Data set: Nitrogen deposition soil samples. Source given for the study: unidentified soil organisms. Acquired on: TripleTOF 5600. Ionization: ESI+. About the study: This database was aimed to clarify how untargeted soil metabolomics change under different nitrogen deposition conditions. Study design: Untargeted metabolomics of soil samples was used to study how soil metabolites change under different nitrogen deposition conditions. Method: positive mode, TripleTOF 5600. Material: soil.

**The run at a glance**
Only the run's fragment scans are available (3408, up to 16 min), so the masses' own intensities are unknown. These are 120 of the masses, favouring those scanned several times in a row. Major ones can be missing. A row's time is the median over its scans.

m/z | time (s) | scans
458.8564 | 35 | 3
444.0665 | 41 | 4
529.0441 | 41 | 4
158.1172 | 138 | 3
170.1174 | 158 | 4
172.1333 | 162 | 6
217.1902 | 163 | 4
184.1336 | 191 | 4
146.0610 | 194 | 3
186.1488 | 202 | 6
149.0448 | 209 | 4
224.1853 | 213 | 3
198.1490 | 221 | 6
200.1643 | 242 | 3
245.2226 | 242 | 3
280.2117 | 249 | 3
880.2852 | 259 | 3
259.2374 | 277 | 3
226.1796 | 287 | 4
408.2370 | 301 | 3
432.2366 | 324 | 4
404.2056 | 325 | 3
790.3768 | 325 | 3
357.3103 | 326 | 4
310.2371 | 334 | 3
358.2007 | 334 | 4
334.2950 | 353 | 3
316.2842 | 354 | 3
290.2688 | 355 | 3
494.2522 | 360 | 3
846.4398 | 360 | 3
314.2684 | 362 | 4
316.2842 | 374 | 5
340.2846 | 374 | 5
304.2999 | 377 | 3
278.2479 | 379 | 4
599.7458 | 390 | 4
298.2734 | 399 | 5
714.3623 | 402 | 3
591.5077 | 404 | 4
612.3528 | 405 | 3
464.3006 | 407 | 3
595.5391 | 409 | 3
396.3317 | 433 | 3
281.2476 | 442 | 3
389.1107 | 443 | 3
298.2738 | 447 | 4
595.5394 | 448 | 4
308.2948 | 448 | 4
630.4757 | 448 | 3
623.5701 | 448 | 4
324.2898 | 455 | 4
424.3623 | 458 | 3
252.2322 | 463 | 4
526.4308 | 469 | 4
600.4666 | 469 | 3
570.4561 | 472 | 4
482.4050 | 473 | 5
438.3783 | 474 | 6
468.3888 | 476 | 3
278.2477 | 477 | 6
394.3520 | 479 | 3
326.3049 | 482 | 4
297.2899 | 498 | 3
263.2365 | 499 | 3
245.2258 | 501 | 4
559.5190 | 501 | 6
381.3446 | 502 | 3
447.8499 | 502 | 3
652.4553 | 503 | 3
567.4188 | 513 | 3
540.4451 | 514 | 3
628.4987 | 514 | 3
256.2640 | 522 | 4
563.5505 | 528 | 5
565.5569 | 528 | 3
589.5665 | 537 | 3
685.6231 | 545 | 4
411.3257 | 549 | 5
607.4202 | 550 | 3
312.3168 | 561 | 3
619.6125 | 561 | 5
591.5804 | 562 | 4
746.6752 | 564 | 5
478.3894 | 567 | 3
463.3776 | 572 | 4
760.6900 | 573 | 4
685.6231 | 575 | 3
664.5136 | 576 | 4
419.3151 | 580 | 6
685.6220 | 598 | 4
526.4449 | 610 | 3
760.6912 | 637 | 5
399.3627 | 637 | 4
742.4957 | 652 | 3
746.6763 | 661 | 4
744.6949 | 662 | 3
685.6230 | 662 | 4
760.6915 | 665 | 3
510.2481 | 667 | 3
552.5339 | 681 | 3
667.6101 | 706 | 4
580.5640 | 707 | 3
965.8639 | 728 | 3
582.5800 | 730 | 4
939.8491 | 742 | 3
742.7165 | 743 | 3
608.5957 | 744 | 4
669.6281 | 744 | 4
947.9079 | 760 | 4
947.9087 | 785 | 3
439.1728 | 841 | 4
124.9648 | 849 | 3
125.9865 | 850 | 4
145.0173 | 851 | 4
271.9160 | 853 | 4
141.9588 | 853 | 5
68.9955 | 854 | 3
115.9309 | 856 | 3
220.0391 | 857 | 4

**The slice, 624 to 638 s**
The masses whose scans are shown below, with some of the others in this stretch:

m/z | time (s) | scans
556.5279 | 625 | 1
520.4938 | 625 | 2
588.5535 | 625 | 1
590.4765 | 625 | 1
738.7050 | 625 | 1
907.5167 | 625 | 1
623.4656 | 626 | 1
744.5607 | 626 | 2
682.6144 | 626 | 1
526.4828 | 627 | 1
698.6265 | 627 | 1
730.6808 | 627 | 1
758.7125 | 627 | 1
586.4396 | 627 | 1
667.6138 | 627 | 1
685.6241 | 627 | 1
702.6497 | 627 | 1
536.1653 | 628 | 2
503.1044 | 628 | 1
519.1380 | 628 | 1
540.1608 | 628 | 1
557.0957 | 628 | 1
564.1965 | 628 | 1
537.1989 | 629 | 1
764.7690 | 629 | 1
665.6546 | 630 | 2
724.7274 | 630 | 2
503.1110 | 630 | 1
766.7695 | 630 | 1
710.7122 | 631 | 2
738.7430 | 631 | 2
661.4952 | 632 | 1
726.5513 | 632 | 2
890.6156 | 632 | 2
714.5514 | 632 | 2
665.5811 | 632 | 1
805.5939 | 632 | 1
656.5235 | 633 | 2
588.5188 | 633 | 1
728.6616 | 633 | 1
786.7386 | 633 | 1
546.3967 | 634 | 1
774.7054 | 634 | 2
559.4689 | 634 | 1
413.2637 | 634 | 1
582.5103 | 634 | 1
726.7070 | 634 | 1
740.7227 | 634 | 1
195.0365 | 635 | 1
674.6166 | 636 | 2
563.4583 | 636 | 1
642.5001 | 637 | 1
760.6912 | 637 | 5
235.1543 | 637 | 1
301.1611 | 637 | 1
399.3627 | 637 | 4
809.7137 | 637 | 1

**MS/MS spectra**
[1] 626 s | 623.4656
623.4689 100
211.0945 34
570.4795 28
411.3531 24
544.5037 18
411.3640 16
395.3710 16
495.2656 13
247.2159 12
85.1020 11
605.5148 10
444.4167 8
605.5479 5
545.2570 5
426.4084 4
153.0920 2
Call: Best ion formula, uncertain: C38H64NaO5+. Another ion of the same compound would help confirm this.

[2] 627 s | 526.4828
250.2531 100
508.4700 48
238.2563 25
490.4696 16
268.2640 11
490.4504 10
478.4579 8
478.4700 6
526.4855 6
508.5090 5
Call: Tentative formulas, best first: C32H64NO4+ 0.95. If right, neutral C32H63NO4, [M+H]+.

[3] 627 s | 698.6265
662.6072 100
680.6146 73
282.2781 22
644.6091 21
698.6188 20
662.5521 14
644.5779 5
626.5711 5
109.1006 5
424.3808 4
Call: Likely inorganic or metal-containing ion.

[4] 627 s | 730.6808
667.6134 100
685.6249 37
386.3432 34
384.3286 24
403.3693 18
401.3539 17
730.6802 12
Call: Losses from the precursor: C2H7N to 685.6249. Tentative formulas, best first: C46H88N3O3+ 0.12; C44H93NO4P+ 0.08.

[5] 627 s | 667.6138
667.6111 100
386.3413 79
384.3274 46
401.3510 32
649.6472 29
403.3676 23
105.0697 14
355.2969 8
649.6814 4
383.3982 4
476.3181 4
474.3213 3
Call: C44H79N2O2+; most likely C44H78N2O2 as [M+H]+. No structure assigned.
Possible structures for C44H78N2O2 [M+H]+ (probability): CCCCCCCCC=CCCCCCCCC(=O)NCc1cccc(CNC(=O)CCCCCCCCCCCCCCCCC)c1 (in silico): 0.11 | CCCCCCCCC=CCCCCCCCC(=O)NCc1ccc(CNC(=O)CCCCCCCCCCCCCCCCC)cc1 (in silico): 0.06 | something else: 0.83

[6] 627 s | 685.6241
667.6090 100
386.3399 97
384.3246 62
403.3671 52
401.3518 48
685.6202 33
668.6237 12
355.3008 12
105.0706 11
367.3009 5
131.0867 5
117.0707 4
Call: Best ion formula, uncertain: C44H81N2O3+.
Possible structures for C44H80N2O3 [M+H]+ (probability): CCCCCCCCCCCCCCCCCC(=O)NCc1cccc(CNC(=O)CCCCCCCCCCC(O)CCCCCC)c1: 0.19 | something else: 0.81

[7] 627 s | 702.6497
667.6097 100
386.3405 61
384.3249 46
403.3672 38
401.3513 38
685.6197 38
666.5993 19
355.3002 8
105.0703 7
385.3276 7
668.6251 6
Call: Best ion formula, uncertain: C44H84N3O3+. Another ion of the same compound would help confirm this.

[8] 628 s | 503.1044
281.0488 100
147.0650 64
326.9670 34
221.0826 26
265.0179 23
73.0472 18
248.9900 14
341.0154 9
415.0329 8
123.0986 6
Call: Likely siloxane background ion.

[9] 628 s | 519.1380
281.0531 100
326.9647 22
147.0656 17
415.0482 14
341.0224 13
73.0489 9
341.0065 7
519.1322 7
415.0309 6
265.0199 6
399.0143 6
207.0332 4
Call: Likely siloxane background ion.

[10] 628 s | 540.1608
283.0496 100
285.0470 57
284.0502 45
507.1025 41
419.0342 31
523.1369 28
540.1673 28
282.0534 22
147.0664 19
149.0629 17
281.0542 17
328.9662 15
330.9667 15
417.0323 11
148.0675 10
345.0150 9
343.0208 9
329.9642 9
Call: Losses from the precursor: NH3 to 523.1369.

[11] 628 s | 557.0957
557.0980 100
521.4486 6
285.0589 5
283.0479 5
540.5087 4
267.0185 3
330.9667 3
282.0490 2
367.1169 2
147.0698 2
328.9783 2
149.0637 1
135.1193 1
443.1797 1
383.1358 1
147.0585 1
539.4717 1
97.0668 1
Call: Likely siloxane background ion. A better scan would help confirm this.

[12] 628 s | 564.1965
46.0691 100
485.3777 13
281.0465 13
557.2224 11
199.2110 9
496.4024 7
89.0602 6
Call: Likely siloxane background ion. A better scan would help confirm this.

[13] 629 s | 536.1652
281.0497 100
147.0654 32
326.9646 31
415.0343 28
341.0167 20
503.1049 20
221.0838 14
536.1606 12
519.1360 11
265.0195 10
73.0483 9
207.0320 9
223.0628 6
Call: Likely siloxane background ion.

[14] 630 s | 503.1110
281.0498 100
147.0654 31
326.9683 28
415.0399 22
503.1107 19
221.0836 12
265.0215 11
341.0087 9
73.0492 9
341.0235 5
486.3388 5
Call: Likely siloxane background ion.

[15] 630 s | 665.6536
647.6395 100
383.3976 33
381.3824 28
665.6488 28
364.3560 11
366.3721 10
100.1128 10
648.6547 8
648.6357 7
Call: C42H85N2O3+; most likely C42H84N2O3 as [M+H]+. No structure assigned.

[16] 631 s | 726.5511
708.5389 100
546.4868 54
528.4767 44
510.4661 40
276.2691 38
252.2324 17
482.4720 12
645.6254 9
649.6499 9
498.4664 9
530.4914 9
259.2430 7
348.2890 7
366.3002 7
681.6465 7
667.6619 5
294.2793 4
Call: Losses from the precursor: C6H12O6 to 546.4868. Likely the lipid HexCer 35:3;O3 (C41H75NO9, [M+H]+).

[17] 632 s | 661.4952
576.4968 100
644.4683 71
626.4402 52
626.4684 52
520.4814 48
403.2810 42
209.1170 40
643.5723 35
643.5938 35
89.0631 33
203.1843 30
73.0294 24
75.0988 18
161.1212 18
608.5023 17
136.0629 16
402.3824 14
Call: Losses from the precursor: NH3 to 644.4683. Low-mass fragments fit 73.0294 C3H5O2+.

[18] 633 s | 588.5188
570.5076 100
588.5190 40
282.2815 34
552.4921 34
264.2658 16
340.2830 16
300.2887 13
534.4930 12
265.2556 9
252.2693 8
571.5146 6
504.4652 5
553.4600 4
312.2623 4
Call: Losses from the precursor: H2O to 570.5076. Tentatively the lipid Cer 34:0;O5 (C34H69NO6, [M+H]+). A better scan would help confirm this.

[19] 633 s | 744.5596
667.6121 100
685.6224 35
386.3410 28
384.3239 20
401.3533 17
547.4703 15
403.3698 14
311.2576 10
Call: Best ion formula, uncertain: C41H78NO10+. Another ion of the same compound would help confirm this. Some main peaks are unassigned, so the spectrum may be mixed.

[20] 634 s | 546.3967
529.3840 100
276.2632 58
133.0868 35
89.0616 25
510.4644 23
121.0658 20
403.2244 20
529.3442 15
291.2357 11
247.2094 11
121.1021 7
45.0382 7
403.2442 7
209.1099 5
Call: Low-mass fragments fit 133.0868 C6H13O3+, 121.1021 C9H13+, 121.0658 C8H9O+. Possible markers: 133.0868 (polyethylene glycol unit).

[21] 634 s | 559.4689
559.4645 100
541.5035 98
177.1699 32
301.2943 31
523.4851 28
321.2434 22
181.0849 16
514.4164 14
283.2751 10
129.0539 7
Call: Best ion formula, uncertain: C34H64NaO4+. Another ion of the same compound would help confirm this.

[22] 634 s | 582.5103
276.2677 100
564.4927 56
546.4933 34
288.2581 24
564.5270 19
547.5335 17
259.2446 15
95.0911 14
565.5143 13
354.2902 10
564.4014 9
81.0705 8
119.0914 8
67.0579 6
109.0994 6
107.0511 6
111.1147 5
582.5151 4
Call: Losses from the precursor: 2 H2O to 546.4933. Best ion formula, uncertain: C35H68NO5+. A better scan would help confirm this.

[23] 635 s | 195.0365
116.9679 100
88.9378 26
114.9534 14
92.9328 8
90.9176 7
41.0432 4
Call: Likely inorganic or metal-containing ion.

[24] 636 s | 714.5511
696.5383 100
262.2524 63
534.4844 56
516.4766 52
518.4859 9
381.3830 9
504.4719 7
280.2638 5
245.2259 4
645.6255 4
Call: Tentatively the lipid HexCer 34:2;O3 (C40H75NO9, [M+H]+).

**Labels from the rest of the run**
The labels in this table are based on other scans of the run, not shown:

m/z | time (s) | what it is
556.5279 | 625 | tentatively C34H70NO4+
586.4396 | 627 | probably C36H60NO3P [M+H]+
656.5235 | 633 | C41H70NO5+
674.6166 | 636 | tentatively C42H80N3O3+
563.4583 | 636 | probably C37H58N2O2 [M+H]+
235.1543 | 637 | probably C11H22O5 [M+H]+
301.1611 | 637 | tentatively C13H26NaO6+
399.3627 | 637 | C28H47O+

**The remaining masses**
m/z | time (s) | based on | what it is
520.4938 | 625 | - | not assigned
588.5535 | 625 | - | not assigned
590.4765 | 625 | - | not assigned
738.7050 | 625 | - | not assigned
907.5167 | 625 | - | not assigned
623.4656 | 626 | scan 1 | tentatively C38H64NaO5+
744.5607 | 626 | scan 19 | tentatively C41H78NO10+ (the spectrum may be mixed)
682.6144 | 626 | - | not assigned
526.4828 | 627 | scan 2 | not assigned
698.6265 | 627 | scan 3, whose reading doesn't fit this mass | not assigned
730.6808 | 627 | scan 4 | not assigned
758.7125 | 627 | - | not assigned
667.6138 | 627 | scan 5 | probably C44H78N2O2 [M+H]+
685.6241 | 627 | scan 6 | tentatively C44H81N2O3+
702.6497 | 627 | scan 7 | tentatively C44H84N3O3+
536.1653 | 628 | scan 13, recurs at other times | probably a siloxane background ion (perhaps background, or a peak's tail)
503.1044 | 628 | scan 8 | probably a siloxane background ion
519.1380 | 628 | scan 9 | probably a siloxane background ion
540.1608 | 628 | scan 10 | not assigned
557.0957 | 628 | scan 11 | probably a siloxane background ion
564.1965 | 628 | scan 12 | probably a siloxane background ion
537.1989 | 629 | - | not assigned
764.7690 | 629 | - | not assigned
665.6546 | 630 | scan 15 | probably C42H84N2O3 [M+H]+
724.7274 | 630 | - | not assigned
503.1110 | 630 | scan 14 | probably a siloxane background ion
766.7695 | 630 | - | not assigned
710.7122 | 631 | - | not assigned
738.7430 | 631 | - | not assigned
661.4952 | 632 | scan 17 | not assigned
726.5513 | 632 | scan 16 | likely HexCer 35:3;O3, C41H75NO9 [M+H]+
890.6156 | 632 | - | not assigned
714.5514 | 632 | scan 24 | tentatively HexCer 34:2;O3, C40H75NO9 [M+H]+
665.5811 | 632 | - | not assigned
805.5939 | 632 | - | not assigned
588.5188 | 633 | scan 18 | tentatively Cer 34:0;O5, C34H69NO6 [M+H]+
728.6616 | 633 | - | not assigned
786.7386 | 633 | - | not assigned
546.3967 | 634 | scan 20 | not assigned
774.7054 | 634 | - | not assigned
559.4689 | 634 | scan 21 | tentatively C34H64NaO4+
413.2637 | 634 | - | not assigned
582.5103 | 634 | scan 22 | tentatively C35H68NO5+
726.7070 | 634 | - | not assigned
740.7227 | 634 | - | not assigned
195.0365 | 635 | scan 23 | probably an inorganic or metal-containing ion
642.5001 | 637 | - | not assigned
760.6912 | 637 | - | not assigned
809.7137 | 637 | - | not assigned